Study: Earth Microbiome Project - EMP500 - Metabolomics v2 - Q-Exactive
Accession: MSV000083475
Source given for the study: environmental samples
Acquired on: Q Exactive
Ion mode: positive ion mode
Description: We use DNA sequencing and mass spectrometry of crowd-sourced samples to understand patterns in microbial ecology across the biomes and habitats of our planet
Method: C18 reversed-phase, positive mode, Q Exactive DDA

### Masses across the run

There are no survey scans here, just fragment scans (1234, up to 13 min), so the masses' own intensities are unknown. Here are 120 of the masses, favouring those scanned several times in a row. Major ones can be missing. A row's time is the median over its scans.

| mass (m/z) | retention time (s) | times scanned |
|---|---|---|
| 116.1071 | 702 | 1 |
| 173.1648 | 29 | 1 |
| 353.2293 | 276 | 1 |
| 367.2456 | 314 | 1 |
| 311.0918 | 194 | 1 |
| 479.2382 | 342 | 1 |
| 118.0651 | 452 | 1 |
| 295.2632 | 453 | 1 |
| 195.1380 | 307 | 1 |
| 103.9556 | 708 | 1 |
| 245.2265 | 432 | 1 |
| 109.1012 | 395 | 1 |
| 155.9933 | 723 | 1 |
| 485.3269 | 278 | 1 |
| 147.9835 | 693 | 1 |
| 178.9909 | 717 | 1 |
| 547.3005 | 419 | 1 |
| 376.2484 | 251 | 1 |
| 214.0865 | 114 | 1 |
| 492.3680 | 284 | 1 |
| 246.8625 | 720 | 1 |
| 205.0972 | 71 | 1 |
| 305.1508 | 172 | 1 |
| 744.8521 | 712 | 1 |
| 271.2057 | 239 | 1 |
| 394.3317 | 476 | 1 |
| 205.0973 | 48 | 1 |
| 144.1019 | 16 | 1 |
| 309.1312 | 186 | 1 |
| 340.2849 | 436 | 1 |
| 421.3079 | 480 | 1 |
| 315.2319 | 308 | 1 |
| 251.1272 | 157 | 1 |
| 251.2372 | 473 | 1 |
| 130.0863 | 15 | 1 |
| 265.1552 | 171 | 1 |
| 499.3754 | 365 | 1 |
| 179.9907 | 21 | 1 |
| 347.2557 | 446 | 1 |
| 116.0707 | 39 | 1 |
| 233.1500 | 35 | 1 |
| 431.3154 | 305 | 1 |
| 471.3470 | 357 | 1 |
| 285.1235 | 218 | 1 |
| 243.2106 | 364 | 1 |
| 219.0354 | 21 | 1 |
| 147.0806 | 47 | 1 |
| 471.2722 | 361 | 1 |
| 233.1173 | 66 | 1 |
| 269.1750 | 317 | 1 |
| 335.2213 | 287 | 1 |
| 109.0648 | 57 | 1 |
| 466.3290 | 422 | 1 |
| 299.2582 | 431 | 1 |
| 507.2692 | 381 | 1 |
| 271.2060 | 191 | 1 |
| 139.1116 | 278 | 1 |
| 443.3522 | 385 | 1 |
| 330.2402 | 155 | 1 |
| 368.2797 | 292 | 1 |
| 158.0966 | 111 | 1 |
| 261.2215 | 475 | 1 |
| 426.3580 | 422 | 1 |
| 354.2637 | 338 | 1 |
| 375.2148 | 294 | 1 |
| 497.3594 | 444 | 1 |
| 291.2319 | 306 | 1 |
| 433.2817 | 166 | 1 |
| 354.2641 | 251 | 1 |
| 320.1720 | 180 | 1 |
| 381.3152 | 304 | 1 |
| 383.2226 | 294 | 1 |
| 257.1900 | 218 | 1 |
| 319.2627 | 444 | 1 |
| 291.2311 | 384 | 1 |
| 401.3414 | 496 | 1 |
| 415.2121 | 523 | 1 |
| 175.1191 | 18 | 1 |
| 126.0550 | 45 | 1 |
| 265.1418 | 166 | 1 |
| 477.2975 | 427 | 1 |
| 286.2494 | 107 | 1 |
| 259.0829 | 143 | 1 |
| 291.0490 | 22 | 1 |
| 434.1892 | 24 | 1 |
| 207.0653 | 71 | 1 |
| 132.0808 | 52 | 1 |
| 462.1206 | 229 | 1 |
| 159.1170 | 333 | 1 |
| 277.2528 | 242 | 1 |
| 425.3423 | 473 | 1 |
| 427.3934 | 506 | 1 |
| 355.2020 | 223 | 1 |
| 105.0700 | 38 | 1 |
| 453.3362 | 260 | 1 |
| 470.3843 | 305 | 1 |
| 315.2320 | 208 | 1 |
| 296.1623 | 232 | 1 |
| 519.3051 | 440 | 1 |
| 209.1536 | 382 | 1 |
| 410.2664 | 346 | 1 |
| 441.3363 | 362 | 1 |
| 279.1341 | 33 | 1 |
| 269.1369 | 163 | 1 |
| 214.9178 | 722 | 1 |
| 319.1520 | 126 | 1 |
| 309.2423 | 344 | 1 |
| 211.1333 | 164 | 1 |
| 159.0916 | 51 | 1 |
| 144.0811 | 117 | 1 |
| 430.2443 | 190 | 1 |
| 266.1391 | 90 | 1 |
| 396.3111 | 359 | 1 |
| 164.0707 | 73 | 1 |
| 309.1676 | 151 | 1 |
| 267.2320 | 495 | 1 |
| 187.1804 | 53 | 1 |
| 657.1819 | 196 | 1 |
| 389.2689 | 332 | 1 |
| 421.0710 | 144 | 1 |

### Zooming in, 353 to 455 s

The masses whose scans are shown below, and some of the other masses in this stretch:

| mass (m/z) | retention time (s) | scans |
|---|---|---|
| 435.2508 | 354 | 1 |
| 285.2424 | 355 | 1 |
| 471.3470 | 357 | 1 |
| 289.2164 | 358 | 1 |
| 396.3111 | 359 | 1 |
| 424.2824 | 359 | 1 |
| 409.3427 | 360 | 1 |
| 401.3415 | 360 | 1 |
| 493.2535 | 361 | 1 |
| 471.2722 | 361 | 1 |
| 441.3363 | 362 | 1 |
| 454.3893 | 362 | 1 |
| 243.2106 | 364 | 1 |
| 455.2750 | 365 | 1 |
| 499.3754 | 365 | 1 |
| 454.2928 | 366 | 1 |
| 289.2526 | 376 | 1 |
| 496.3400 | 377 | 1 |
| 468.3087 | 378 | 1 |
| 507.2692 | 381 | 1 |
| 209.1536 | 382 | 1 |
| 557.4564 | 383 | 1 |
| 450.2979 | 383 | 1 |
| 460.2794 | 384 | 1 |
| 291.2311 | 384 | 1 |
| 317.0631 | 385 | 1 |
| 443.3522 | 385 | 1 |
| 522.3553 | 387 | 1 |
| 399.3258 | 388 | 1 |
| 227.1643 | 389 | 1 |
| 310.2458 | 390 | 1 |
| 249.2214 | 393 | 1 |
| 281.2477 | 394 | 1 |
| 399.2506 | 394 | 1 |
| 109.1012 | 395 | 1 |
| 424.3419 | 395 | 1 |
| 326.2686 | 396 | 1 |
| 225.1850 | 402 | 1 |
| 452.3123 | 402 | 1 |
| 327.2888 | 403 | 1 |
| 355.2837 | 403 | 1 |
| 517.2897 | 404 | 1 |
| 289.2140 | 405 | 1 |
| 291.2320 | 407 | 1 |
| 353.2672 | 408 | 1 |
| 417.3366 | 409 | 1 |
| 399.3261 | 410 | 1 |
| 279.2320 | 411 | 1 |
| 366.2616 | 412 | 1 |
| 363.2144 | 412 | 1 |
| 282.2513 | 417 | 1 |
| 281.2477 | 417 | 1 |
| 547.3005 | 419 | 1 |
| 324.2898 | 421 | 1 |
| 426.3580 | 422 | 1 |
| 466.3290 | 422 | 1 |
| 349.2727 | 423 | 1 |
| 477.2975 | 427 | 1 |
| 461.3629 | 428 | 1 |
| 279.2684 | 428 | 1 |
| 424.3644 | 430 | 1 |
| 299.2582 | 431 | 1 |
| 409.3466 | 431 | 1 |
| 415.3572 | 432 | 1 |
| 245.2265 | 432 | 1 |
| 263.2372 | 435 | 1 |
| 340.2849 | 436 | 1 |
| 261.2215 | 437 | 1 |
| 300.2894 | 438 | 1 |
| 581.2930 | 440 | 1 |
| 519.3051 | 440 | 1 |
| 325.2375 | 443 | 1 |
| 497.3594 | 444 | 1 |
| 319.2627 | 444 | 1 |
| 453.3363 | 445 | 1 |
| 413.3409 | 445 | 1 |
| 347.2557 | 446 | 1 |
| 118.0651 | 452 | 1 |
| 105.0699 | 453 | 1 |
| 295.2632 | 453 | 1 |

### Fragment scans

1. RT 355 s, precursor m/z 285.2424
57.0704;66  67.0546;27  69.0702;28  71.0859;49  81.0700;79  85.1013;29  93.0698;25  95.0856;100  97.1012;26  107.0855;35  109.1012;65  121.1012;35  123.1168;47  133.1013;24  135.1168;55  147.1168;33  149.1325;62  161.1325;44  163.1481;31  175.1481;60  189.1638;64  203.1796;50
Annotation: Composition C17H33O3+; not identified further.
Peak formulas, by exact mass:
- 57.0704 C4H9+
- 67.0546 C5H7+
- 69.0702 C5H9+
- 71.0859 C5H11+
- 81.0700 C6H9+
- 85.1013 C6H13+
- 93.0698 C7H9+
- 95.0856 C7H11+ (C10H22O3 lost)
- 97.1012 C7H13+ (C10H20O3 lost)
- 107.0855 C8H11+
- 109.1012 C8H13+ (C9H20O3 lost)
- 123.1168 C9H15+ (C8H18O3 lost)
- 147.1168 C11H15+
- 149.1325 C11H17+
- 189.1638 C14H21+
- 203.1796 C15H23+

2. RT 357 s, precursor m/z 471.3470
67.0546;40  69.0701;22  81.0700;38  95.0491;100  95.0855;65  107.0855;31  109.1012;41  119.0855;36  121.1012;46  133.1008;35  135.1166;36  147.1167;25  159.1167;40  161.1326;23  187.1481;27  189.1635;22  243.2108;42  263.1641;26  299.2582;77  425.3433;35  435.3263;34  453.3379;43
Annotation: Composition C30H47O4+; not identified further.
Peak formulas, by exact mass:
- 67.0546 C5H7+
- 69.0701 C5H9+
- 81.0700 C6H9+
- 95.0491 C6H7O+
- 95.0855 C7H11+
- 107.0855 C8H11+
- 109.1012 C8H13+
- 119.0855 C9H11+
- 147.1167 C11H15+
- 159.1167 C12H15+
- 161.1326 C12H17+
- 187.1481 C14H19+
- 189.1635 C14H21+
- 243.2108 C18H27+
- 263.1641 C16H23O3+
- 299.2582 C18H35O3+ (C12H12O lost)
- 435.3263 C30H43O2+ (2 H2O lost)
- 453.3379 C30H45O3+ (H2O lost)

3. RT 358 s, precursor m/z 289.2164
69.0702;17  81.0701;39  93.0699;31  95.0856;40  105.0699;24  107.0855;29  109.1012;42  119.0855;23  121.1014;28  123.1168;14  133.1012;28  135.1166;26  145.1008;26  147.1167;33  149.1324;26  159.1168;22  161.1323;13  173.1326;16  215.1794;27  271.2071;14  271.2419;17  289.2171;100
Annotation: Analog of 2-Androstenone (CC12CCC3C(CCC4CC=CCC43C)C1CCC2=O); mass difference +15.9949, +O. That gives C19H28O2 ([M+H]+). Probably an extra oxygen (hydroxylated or oxidized form); the site is not known. The scaffold is a hypothesis.
Peak formulas, by exact mass:
- 69.0702 C5H9+
- 81.0701 C6H9+
- 93.0699 C7H9+ (C12H20O2 lost)
- 95.0856 C7H11+ (C12H18O2 lost)
- 105.0699 C8H9+ (C11H20O2 lost)
- 107.0855 C8H11+ (C11H18O2 lost)
- 109.1012 C8H13+ (C11H16O2 lost)
- 119.0855 C9H11+ (C10H18O2 lost)
- 123.1168 C9H15+ (C10H14O2 lost)
- 145.1008 C11H13+ (C8H16O2 lost)
- 147.1167 C11H15+ (C8H14O2 lost)
- 149.1324 C11H17+ (C8H12O2 lost)
- 159.1168 C12H15+ (C7H14O2 lost)
- 161.1323 C12H17+ (C7H12O2 lost)
- 173.1326 C13H17+ (C6H12O2 lost)
- 215.1794 C16H23+ (C3H6O2 lost)
- 289.2171 C19H29O2+ (precursor)

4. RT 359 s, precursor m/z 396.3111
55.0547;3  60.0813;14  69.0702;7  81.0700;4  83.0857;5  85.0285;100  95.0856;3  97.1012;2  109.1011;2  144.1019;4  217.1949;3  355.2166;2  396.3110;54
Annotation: Composition C23H42NO4+; not identified further. Class: Fatty Acyls.
Peak formulas, by exact mass:
- 60.0813 C3H10N+
- 69.0702 C5H9+
- 83.0857 C6H11+
- 85.0285 C4H5O2+
- 144.1019 C7H14NO2+
- 396.3110 C23H42NO4+ (precursor)

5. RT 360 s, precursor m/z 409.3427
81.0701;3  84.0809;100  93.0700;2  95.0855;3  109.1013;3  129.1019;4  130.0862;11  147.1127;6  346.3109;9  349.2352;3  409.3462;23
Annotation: Likely formula C24H44N2O3 ([M+H]+, ion C24H45N2O3+).
Peak formulas, by exact mass:
- 84.0809 C5H10N+
- 129.1019 C6H13N2O+
- 130.0862 C6H12NO2+
- 147.1127 C6H15N2O2+
- 346.3109 C23H40NO+ (CH5NO2 lost)
- 409.3462 C24H45N2O3+ (precursor)

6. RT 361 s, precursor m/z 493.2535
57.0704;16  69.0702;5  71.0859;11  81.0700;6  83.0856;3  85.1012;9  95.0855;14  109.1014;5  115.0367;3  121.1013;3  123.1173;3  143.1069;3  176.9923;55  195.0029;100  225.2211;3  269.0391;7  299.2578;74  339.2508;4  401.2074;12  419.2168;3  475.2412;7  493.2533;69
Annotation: Lipid LPG 15:0 (C21H43O9P, [M+Na]+); chains and positions are not fixed.
Peak formulas, by exact mass:
- 57.0704 C4H9+
- 69.0702 C5H9+
- 71.0859 C5H11+
- 81.0700 C6H9+
- 85.1012 C6H13+
- 95.0855 C7H11+
- 109.1014 C8H13+
- 176.9923 C3H7NaO5P+
- 195.0029 C3H9NaO6P+
- 269.0391 C6H15NaO8P+
- 299.2578 C18H35O3+ (C3H8NaO6P lost)
- 339.2508 C18H36NaO4+ (C3H7O5P lost)
- 401.2074 C18H35NaO6P+ (C3H8O3 lost)
- 493.2533 C21H43NaO9P+ (precursor)

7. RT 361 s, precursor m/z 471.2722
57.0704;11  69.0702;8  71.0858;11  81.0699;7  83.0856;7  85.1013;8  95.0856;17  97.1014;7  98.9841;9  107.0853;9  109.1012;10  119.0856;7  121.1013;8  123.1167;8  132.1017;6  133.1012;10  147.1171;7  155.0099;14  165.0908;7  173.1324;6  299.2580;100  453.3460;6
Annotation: Elutes with scan 6, and together they fit one molecule, C21H43O9P, as [M+Na]+ there and [M+H]+ here. Probably LPG 15:0, C21H43O9P, as [M+H]+.
Peak formulas, by exact mass:
- 57.0704 C4H9+
- 69.0702 C5H9+
- 71.0858 C5H11+
- 81.0699 C6H9+
- 83.0856 C6H11+
- 85.1013 C6H13+
- 95.0856 C7H11+
- 97.1014 C7H13+
- 98.9841 H4O4P+
- 107.0853 C8H11+
- 109.1012 C8H13+
- 119.0856 C9H11+
- 123.1167 C9H15+
- 147.1171 C11H15+
- 155.0099 C3H8O5P+
- 165.0908 C10H13O2+
- 173.1324 C13H17+
- 299.2580 C18H35O3+ (C3H9O6P lost)

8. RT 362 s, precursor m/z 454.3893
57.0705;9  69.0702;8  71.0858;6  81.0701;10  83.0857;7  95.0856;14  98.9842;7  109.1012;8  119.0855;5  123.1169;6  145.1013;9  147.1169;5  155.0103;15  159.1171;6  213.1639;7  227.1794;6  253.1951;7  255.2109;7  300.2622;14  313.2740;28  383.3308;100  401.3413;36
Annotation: 5beta-cholestane-3alpha,7alpha,12alpha,26-tetrol, CC(CO)CCCC(C)C1CCC2C3C(O)CC4CC(O)CCC4(C)C3CC(O)C12C or a close isomer (C27H48O4, [M+NH4]+).
Peak formulas, by exact mass:
- 57.0705 C4H9+
- 69.0702 C5H9+
- 71.0858 C5H11+
- 81.0701 C6H9+
- 83.0857 C6H11+
- 95.0856 C7H11+
- 109.1012 C8H13+
- 119.0855 C9H11+
- 123.1169 C9H15+
- 145.1013 C11H13+
- 147.1169 C11H15+
- 159.1171 C12H15+
- 213.1639 C16H21+
- 227.1794 C17H23+
- 313.2740 C19H37O3+ (C8H15NO lost)
- 383.3308 C27H43O+
- 401.3413 C27H45O2+ (2 H2O + NH3 lost)
Ranked candidates for C27H48O4 [M+NH4]+:
- 5beta-cholestane-3alpha,7alpha,12alpha,26-tetrol, CC(CO)CCCC(C)C1CCC2C3C(O)CC4CC(O)CCC4(C)C3CC(O)C12C, p=27%
- Cholestane-3,7,12,25-tetrol, CC(CCCC(C)(C)O)C1CCC2C3C(O)CC4CC(O)CCC4(C)C3CC(O)C12C, p=11%
- 5alpha-Cholestane-3alpha,7alpha,16alpha,26-tetrol, CC(CO)CCCC(C)C1C(O)CC2C3C(O)CC4CC(O)CCC4(C)C3CCC21C, p=6%
- 5beta-Cholestane-3alpha,7alpha,12alpha,23-tetrol, CC(C)CC(O)CC(C)C1CCC2C3C(O)CC4CC(O)CCC4(C)C3CC(O)C12C, p=5%
- 5beta-cholestane-3alpha,7alpha,12alpha,24-tetrol, CC(C)C(O)CCC(C)C1CCC2C3C(O)CC4CC(O)CCC4(C)C3CC(O)C12C, p=5%
- none of these, p=46%

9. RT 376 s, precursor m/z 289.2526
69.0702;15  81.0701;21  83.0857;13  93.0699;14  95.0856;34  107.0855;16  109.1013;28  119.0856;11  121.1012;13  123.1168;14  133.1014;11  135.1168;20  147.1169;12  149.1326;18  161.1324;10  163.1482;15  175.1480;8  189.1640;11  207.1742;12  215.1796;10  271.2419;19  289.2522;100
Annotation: Composition C20H33O+; not identified further.
Peak formulas, by exact mass:
- 69.0702 C5H9+
- 81.0701 C6H9+
- 83.0857 C6H11+
- 93.0699 C7H9+ (C13H24O lost)
- 95.0856 C7H11+ (C13H22O lost)
- 107.0855 C8H11+ (C12H22O lost)
- 109.1013 C8H13+ (C12H20O lost)
- 119.0856 C9H11+ (C11H22O lost)
- 123.1168 C9H15+ (C11H18O lost)
- 147.1169 C11H15+ (C9H18O lost)
- 149.1326 C11H17+ (C9H16O lost)
- 161.1324 C12H17+ (C8H16O lost)
- 163.1482 C12H19+ (C8H14O lost)
- 175.1480 C13H19+ (C7H14O lost)
- 189.1640 C14H21+ (C6H12O lost)
- 207.1742 C14H23O+ (C6H10 lost)
- 215.1796 C16H23+ (C4H10O lost)
- 271.2419 C20H31+ (H2O lost)
- 289.2522 C20H33O+ (precursor)

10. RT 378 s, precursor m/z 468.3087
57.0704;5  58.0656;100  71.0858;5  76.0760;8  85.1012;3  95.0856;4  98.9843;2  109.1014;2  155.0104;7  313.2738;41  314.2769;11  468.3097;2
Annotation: Composition C22H47NO7P+; not identified further.
Peak formulas, by exact mass:
- 57.0704 C4H9+
- 58.0656 C3H8N+
- 71.0858 C5H11+
- 76.0760 C3H10NO+
- 155.0104 C3H8O5P+
- 313.2738 C19H37O3+ (C3H10NO4P lost)
- 468.3097 C22H47NO7P+ (precursor)

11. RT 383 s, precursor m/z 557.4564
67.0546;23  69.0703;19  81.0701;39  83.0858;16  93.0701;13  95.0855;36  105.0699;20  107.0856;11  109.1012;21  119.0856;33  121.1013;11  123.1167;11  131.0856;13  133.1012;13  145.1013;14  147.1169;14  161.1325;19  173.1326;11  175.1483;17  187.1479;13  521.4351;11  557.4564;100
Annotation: Composition C36H61O4+; not identified further.
Peak formulas, by exact mass:
- 67.0546 C5H7+
- 69.0703 C5H9+
- 81.0701 C6H9+
- 83.0858 C6H11+
- 93.0701 C7H9+
- 95.0855 C7H11+
- 105.0699 C8H9+
- 107.0856 C8H11+
- 109.1012 C8H13+
- 119.0856 C9H11+
- 123.1167 C9H15+
- 131.0856 C10H11+
- 145.1013 C11H13+
- 147.1169 C11H15+
- 161.1325 C12H17+
- 173.1326 C13H17+
- 175.1483 C13H19+
- 187.1479 C14H19+
- 521.4351 C36H57O2+ (2 H2O lost)
- 557.4564 C36H61O4+ (precursor)

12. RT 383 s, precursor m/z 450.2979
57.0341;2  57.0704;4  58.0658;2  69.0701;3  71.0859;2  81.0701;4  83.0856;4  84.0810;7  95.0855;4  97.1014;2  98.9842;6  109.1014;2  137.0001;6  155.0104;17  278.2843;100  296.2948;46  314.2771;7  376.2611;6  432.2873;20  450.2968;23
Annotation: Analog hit: LPE O-16:1 | [M+H]+ | delta +12.0000 | +C. So [M+H]+ of C22H44NO6P. Treat the relationship as a lead only.
Peak formulas, by exact mass:
- 81.0701 C6H9+
- 83.0856 C6H11+
- 84.0810 C5H10N+
- 95.0855 C7H11+
- 97.1014 C7H13+
- 98.9842 H4O4P+
- 109.1014 C8H13+
- 155.0104 C3H8O5P+
- 278.2843 C19H36N+ (C3H9O6P lost)
- 296.2948 C19H38NO+ (C3H7O5P lost)
- 376.2611 C19H39NO4P+ (C3H6O2 lost)
- 432.2873 C22H43NO5P+ (H2O lost)
- 450.2968 C22H45NO6P+ (precursor)

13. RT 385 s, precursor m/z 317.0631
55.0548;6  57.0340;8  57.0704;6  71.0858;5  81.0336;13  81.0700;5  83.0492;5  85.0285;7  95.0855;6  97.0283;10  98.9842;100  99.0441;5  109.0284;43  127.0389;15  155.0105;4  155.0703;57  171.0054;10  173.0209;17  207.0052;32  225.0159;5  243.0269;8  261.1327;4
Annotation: Composition C9H18O10P+; not identified further.
Peak formulas, by exact mass:
- 55.0548 C4H7+
- 57.0340 C3H5O+
- 57.0704 C4H9+
- 71.0858 C5H11+
- 81.0336 C5H5O+
- 81.0700 C6H9+
- 83.0492 C5H7O+
- 85.0285 C4H5O2+
- 95.0855 C7H11+
- 97.0283 C5H5O2+
- 98.9842 H4O4P+
- 99.0441 C5H7O2+
- 109.0284 C6H5O2+
- 127.0389 C6H7O3+
- 155.0105 C3H8O5P+ (C6H10O5 lost)
- 155.0703 C8H11O3+
- 171.0054 C3H8O6P+ (C6H10O4 lost)
- 173.0209 C3H10O6P+ (C6H8O4 lost)
- 207.0052 C6H8O6P+
- 225.0159 C6H10O7P+ (C3H8O3 lost)
- 243.0269 C6H12O8P+ (C3H6O2 lost)

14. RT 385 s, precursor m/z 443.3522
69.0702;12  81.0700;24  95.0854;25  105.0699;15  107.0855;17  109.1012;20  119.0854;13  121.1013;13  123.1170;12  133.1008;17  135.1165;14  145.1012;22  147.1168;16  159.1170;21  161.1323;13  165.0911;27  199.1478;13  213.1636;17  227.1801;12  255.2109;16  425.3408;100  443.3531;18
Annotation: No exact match. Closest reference: 7alpha-Hydroxycholesterol, CC(C)CCCC(C)C1CCC2C3C(O)C=C4CC(O)CCC4(C)C3CCC12C ([M+H-H2O]+ 385.3465), shifted by +58.0055 (+C2H2O2). Ion formula C29H47O3+. The formula is firmer than the structure.
Peak formulas, by exact mass:
- 69.0702 C5H9+
- 81.0700 C6H9+
- 95.0854 C7H11+
- 105.0699 C8H9+
- 107.0855 C8H11+
- 109.1012 C8H13+
- 119.0854 C9H11+
- 123.1170 C9H15+
- 145.1012 C11H13+
- 147.1168 C11H15+
- 159.1170 C12H15+
- 161.1323 C12H17+
- 165.0911 C10H13O2+
- 199.1478 C15H19+
- 213.1636 C16H21+
- 227.1801 C17H23+
- 255.2109 C19H27+ (C10H20O3 lost)
- 425.3408 C29H45O2+ (H2O lost)
- 443.3531 C29H47O3+ (precursor)

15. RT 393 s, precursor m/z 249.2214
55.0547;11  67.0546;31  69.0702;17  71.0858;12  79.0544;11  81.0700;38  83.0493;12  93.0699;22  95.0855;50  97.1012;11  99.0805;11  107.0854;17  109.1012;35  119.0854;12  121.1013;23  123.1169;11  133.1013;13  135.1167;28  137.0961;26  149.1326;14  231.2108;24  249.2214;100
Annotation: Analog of b-Caryophyllene oxide (C=C1CCC2OC2(C)CCC2C1CC2(C)C); mass difference +28.0313, +C2H4. Likely C17H28O, observed as [M+H]+. Treat the relationship as a lead only.
Peak formulas, by exact mass:
- 55.0547 C4H7+ (C13H22O lost)
- 67.0546 C5H7+ (C12H22O lost)
- 69.0702 C5H9+ (C12H20O lost)
- 79.0544 C6H7+ (C11H22O lost)
- 81.0700 C6H9+ (C11H20O lost)
- 83.0493 C5H7O+ (C12H22 lost)
- 93.0699 C7H9+ (C10H20O lost)
- 95.0855 C7H11+ (C10H18O lost)
- 97.1012 C7H13+ (C10H16O lost)
- 99.0805 C6H11O+ (C11H18 lost)
- 107.0854 C8H11+ (C9H18O lost)
- 109.1012 C8H13+ (C9H16O lost)
- 119.0854 C9H11+ (C8H18O lost)
- 123.1169 C9H15+ (C8H14O lost)
- 137.0961 C9H13O+ (C8H16 lost)
- 149.1326 C11H17+ (C6H12O lost)
- 231.2108 C17H27+ (H2O lost)
- 249.2214 C17H29O+ (precursor)

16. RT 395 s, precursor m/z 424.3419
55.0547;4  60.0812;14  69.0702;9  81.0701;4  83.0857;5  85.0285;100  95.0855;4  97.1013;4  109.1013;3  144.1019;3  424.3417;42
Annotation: Composition C25H46NO4+; not identified further. Class: Fatty Acyls.
Peak formulas, by exact mass:
- 60.0812 C3H10N+
- 69.0702 C5H9+
- 81.0701 C6H9+
- 83.0857 C6H11+
- 85.0285 C4H5O2+
- 95.0855 C7H11+
- 97.1013 C7H13+
- 424.3417 C25H46NO4+ (precursor)

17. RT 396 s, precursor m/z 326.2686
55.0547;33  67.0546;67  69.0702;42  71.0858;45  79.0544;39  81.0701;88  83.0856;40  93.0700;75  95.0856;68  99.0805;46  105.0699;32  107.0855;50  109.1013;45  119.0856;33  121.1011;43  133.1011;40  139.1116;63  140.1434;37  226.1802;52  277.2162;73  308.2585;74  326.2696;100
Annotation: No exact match. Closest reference: FA 18:2;O ([M+H]+ 297.2424), shifted by +29.0265 (+CH3N). Ion C19H36NO3+, neutral C19H35NO3. The link is tentative.
Peak formulas, by exact mass:
- 55.0547 C4H7+
- 67.0546 C5H7+
- 69.0702 C5H9+
- 71.0858 C5H11+
- 79.0544 C6H7+
- 81.0701 C6H9+
- 83.0856 C6H11+
- 93.0700 C7H9+
- 95.0856 C7H11+
- 99.0805 C6H11O+
- 105.0699 C8H9+
- 107.0855 C8H11+
- 109.1013 C8H13+
- 119.0856 C9H11+
- 139.1116 C9H15O+ (C10H21NO2 lost)
- 140.1434 C9H18N+ (C10H18O3 lost)
- 308.2585 C19H34NO2+ (H2O lost)
- 326.2696 C19H36NO3+ (precursor)

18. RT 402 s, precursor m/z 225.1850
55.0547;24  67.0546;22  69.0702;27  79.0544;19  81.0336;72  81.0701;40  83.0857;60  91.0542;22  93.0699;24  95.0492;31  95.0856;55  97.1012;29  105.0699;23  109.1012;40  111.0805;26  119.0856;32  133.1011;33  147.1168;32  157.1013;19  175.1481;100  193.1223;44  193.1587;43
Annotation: Composition C14H25O2+; not identified further.
Peak formulas, by exact mass:
- 55.0547 C4H7+ (C10H18O2 lost)
- 67.0546 C5H7+ (C9H18O2 lost)
- 69.0702 C5H9+ (C9H16O2 lost)
- 79.0544 C6H7+ (C8H18O2 lost)
- 81.0336 C5H5O+ (C9H20O lost)
- 81.0701 C6H9+ (C8H16O2 lost)
- 83.0857 C6H11+ (C8H14O2 lost)
- 91.0542 C7H7+
- 93.0699 C7H9+ (C7H16O2 lost)
- 95.0492 C6H7O+ (C8H18O lost)
- 95.0856 C7H11+ (C7H14O2 lost)
- 97.1012 C7H13+ (C7H12O2 lost)
- 105.0699 C8H9+
- 109.1012 C8H13+ (C6H12O2 lost)
- 111.0805 C7H11O+ (C7H14O lost)
- 119.0856 C9H11+
- 147.1168 C11H15+
- 175.1481 C13H19+
- 193.1587 C13H21O+ (CH4O lost)

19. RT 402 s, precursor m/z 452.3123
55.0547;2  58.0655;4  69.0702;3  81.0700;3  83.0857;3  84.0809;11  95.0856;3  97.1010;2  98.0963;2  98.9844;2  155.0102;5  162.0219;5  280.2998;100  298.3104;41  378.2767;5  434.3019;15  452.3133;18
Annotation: Lipid LPE O-17:1 (C22H46NO6P, [M+H]+); chains and positions are not fixed.
Peak formulas, by exact mass:
- 58.0655 C3H8N+
- 84.0809 C5H10N+
- 155.0102 C3H8O5P+
- 280.2998 C19H38N+ (C3H9O6P lost)
- 298.3104 C19H40NO+ (C3H7O5P lost)
- 378.2767 C19H41NO4P+ (C3H6O2 lost)
- 434.3019 C22H45NO5P+ (H2O lost)
- 452.3133 C22H47NO6P+ (precursor)

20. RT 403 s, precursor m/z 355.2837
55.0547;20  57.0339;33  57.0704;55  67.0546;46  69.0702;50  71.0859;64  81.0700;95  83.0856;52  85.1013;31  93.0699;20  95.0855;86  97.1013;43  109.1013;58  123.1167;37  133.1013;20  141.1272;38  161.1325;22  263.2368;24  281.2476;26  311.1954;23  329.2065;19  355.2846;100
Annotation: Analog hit: MG 16:1 | [M+H-H2O]+ | delta +44.0262 | +C2H4O. Ion formula C21H39O4+. The scaffold is a hypothesis.
Peak formulas, by exact mass:
- 55.0547 C4H7+
- 57.0339 C3H5O+
- 57.0704 C4H9+
- 67.0546 C5H7+
- 69.0702 C5H9+
- 71.0859 C5H11+
- 81.0700 C6H9+
- 83.0856 C6H11+
- 85.1013 C6H13+
- 93.0699 C7H9+
- 95.0855 C7H11+
- 97.1013 C7H13+
- 109.1013 C8H13+
- 123.1167 C9H15+
- 141.1272 C9H17O+
- 263.2368 C18H31O+ (C3H8O3 lost)
- 281.2476 C18H33O2+ (C3H6O2 lost)
- 355.2846 C21H39O4+ (precursor)

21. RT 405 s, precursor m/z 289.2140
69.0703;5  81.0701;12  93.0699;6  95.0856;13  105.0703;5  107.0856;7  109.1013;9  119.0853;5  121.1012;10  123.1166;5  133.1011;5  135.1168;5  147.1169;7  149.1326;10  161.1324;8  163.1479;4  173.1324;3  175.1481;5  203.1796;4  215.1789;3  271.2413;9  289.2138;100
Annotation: Tentative composition C17H30NaO2+. Another ion of the same compound would help confirm this.
Peak formulas, by exact mass:
- 69.0703 C5H9+
- 81.0701 C6H9+
- 93.0699 C7H9+ (C10H21NaO2 lost)
- 95.0856 C7H11+ (C10H19NaO2 lost)
- 105.0703 C8H9+
- 107.0856 C8H11+ (C9H19NaO2 lost)
- 109.1013 C8H13+ (C9H17NaO2 lost)
- 119.0853 C9H11+
- 123.1166 C9H15+ (C8H15NaO2 lost)
- 147.1169 C11H15+
- 149.1326 C11H17+ (C6H13NaO2 lost)
- 161.1324 C12H17+
- 163.1479 C12H19+ (C5H11NaO2 lost)
- 175.1481 C13H19+
- 203.1796 C15H23+
- 215.1789 C16H23+
- 289.2138 C17H30NaO2+ (precursor)

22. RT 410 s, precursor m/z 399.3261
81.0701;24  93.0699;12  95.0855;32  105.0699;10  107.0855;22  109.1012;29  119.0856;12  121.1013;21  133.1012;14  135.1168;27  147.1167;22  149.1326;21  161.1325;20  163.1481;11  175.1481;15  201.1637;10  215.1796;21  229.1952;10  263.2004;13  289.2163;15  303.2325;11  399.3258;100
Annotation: Likely formula C27H46O4 ([M+H-2H2O]+, ion C27H43O2+).
Peak formulas, by exact mass:
- 81.0701 C6H9+
- 93.0699 C7H9+
- 95.0855 C7H11+
- 105.0699 C8H9+
- 107.0855 C8H11+
- 109.1012 C8H13+
- 119.0856 C9H11+
- 147.1167 C11H15+
- 149.1326 C11H17+
- 161.1325 C12H17+
- 163.1481 C12H19+
- 175.1481 C13H19+
- 201.1637 C15H21+ (C12H22O2 lost)
- 215.1796 C16H23+ (C11H20O2 lost)
- 229.1952 C17H25+ (C10H18O2 lost)
- 263.2004 C17H27O2+ (C10H16 lost)
- 289.2163 C19H29O2+ (C8H14 lost)
- 303.2325 C20H31O2+ (C7H12 lost)
- 399.3258 C27H43O2+ (precursor)
Ranked candidates:
- 3beta,7beta-Dihydroxy-5beta-cholestan-26-oic acid, CC(CCCC(C)C1CCC2C3C(O)CC4CC(O)CCC4(C)C3CCC12C)C(=O)O as [M+H-2H2O]+, p=21%
- 3-hydroxy-5-cholestenoic acid, CC(CCCC(C)C1CCC2C3CC=C4CC(O)CCC4(C)C3CCC12C)C(=O)O as [M+H-H2O]+, p=20%
- none of these, p=59%

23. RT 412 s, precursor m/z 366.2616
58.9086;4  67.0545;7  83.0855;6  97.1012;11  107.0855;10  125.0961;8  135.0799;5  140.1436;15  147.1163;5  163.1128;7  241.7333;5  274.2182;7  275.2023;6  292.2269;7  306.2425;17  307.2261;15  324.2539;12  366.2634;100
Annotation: Tentatively the lipid FA 17:0;O amide of glycine (C19H37NO4, [M+Na]+). Another ion of the same compound would help confirm this.
Peak formulas, by exact mass:
- 67.0545 C5H7+
- 83.0855 C6H11+
- 97.1012 C7H13+
- 107.0855 C8H11+
- 125.0961 C8H13O+
- 135.0799 C9H11O+
- 140.1436 C9H18N+
- 147.1163 C11H15+
- 163.1128 C11H15O+
- 292.2269 C18H30NO2+
- 306.2425 C19H32NO2+
- 307.2261 C19H31O3+
- 324.2539 C19H34NO3+
- 366.2634 C19H37NNaO4+ (precursor)

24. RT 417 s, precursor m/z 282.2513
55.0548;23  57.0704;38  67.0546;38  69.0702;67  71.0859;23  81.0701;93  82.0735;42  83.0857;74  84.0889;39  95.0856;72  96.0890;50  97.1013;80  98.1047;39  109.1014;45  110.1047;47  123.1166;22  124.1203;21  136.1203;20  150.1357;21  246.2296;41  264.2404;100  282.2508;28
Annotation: Tentative composition C18H33O2+. The selected precursor is its M+1 isotope peak.

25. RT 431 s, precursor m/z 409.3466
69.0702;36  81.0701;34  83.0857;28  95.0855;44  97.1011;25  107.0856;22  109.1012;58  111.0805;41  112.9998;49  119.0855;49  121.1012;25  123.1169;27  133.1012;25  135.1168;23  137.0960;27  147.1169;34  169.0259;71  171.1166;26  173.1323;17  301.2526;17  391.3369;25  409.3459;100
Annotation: Composition C29H45O+; not identified further. A better scan would help confirm this.
Peak formulas, by exact mass:
- 69.0702 C5H9+
- 81.0701 C6H9+
- 83.0857 C6H11+
- 95.0855 C7H11+
- 97.1011 C7H13+
- 107.0856 C8H11+
- 109.1012 C8H13+
- 111.0805 C7H11O+
- 119.0855 C9H11+
- 123.1169 C9H15+
- 137.0960 C9H13O+
- 147.1169 C11H15+
- 171.1166 C13H15+
- 173.1323 C13H17+
- 301.2526 C21H33O+ (C8H12 lost)
- 391.3369 C29H43+ (H2O lost)
- 409.3459 C29H45O+ (precursor)

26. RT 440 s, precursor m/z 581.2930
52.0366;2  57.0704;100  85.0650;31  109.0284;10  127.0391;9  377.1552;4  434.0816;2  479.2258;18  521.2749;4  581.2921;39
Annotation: Ranked ion formulas (unconfirmed): C28H46NaO11+, score 0.57. The first would be C28H46O11 as [M+Na]+. If C28H46NaO11+: peaks explained: 521.2749 C28H41O9+, 479.2258 C23H36NaO9+, 127.0391 C6H7O3+, 109.0284 C6H5O2+, 85.0650 C5H9O+, 57.0704 C4H9+. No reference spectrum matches.

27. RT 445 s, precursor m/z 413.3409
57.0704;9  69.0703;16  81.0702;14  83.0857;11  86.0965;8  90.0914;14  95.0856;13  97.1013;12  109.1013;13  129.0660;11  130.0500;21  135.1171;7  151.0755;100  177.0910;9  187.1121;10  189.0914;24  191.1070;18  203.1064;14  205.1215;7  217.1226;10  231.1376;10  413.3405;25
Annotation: Likely formula C28H44O2 ([M+H]+, ion C28H45O2+). Class: Prenol lipids.
Peak formulas, by exact mass:
- 57.0704 C4H9+
- 69.0703 C5H9+
- 81.0702 C6H9+
- 83.0857 C6H11+
- 95.0856 C7H11+
- 97.1013 C7H13+
- 109.1013 C8H13+
- 151.0755 C9H11O2+
- 177.0910 C11H13O2+
- 187.1121 C13H15O+
- 189.0914 C12H13O2+
- 191.1070 C12H15O2+
- 203.1064 C13H15O2+
- 205.1215 C13H17O2+
- 217.1226 C14H17O2+ (C14H28 lost)
- 231.1376 C15H19O2+ (C13H26 lost)
- 413.3405 C28H45O2+ (precursor)
Ranked candidates for C28H44O2 [M+H]+:
- CC(C)=CCCC(C)CCCC(C)=CCCC1(C)CCc2cc(O)c(C)c(C)c2O1, p=38%
- CC(=CCCC1(C)CCc2c(C)c(O)cc(C)c2O1)CCC=C(C)CCCC(C)C, p=19%
- none of these, p=43%

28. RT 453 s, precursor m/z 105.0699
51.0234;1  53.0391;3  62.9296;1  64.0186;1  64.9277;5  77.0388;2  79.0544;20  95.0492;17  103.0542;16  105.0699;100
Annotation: Composition C8H9+; not identified further.

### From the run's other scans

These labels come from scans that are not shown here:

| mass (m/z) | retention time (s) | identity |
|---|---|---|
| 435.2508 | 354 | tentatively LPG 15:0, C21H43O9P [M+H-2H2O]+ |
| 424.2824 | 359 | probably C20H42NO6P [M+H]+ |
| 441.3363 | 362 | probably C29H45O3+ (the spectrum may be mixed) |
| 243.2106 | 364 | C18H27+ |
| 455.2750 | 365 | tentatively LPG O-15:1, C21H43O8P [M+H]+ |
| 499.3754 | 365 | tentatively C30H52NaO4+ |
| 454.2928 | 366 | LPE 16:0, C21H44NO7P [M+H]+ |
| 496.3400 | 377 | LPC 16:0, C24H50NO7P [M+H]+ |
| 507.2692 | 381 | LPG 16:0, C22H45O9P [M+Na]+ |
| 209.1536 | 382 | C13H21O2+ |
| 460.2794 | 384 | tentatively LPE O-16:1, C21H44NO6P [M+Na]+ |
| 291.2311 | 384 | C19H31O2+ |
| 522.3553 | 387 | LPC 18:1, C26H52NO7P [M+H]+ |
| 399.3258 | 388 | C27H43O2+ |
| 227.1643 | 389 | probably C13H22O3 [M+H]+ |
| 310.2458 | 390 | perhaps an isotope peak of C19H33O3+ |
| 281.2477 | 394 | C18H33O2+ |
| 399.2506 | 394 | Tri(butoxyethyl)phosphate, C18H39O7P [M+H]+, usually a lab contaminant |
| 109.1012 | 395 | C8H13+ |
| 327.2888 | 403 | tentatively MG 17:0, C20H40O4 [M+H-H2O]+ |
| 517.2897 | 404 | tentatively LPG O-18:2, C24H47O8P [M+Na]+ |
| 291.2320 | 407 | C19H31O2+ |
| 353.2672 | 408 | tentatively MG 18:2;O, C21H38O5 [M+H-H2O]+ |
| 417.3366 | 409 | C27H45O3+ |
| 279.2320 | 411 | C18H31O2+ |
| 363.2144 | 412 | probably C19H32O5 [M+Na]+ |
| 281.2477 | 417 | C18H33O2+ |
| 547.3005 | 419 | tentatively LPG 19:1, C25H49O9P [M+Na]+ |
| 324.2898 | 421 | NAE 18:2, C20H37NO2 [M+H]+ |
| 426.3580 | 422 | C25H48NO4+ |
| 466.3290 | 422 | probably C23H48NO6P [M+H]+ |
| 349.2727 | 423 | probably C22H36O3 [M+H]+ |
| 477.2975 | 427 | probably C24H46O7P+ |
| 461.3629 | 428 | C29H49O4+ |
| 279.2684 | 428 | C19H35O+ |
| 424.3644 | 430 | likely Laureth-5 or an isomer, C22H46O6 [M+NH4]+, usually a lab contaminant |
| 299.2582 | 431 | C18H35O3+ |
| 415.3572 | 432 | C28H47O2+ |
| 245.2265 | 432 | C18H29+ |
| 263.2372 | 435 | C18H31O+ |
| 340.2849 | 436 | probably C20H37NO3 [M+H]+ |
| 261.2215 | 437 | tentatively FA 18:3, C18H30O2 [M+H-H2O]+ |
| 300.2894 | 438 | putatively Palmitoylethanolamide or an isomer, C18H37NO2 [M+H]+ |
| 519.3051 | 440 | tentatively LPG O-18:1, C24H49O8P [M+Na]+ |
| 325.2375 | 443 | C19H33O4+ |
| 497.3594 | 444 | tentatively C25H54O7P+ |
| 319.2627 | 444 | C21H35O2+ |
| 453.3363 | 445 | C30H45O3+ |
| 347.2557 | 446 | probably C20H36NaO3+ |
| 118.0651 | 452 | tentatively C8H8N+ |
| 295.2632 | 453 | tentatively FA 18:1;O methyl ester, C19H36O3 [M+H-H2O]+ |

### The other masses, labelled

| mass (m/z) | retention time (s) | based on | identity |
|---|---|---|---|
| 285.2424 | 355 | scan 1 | C17H33O3+ |
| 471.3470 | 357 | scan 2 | C30H47O4+ |
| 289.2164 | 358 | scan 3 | probably C19H28O2 [M+H]+ |
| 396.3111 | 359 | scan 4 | C23H42NO4+ |
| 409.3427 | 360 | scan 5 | probably C24H44N2O3 [M+H]+ |
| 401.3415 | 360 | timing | probably [M+H-2H2O]+ of the molecule that gives 454.3893 (C27H48O4) |
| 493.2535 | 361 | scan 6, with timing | probably [M+Na]+ of the molecule that gives 471.2722 (likely LPG 15:0) |
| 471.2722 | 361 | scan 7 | likely LPG 15:0, C21H43O9P [M+H]+ |
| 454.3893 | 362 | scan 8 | 5beta-cholestane-3alpha,7alpha,12alpha,26-tetrol or an isomer, C27H48O4 [M+NH4]+ |
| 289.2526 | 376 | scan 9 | C20H33O+ |
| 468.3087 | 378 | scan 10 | C22H47NO7P+ |
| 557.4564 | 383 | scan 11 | C36H61O4+ |
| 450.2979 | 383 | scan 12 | probably C22H44NO6P [M+H]+ |
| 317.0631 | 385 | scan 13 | C9H18O10P+ |
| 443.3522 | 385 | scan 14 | C29H47O3+ |
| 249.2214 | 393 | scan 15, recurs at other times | probably C17H28O [M+H]+ (perhaps background, or a peak's tail) |
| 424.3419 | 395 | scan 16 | C25H46NO4+ |
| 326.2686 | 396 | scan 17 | probably C19H35NO3 [M+H]+ |
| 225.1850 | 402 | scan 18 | C14H25O2+ |
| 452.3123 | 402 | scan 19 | LPE O-17:1, C22H46NO6P [M+H]+ |
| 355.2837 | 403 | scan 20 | C21H39O4+ |
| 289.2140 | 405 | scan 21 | tentatively C17H30NaO2+ |
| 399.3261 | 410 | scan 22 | probably C27H46O4 [M+H-2H2O]+ |
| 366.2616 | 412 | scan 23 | tentatively FA 17:0;O amide of glycine, C19H37NO4 [M+Na]+ |
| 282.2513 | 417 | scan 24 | perhaps an isotope peak of C18H33O2+ |
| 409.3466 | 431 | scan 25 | probably C29H45O+ |
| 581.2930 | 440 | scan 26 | unassigned |
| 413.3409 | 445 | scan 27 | probably C28H44O2 [M+H]+ |
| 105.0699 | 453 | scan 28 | probably C8H9+ |

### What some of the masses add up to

- At 361 s, 2 masses probably come from one molecule, likely LPG 15:0 (C21H43O9P): 471.2722 [M+H]+ and 493.2535 [M+Na]+.
- At 362 s, 2 masses probably come from one molecule, 5beta-cholestane-3alpha,7alpha,12alpha,26-tetrol or an isomer (C27H48O4): 454.3893 [M+NH4]+ and 401.3415 [M+H-2H2O]+.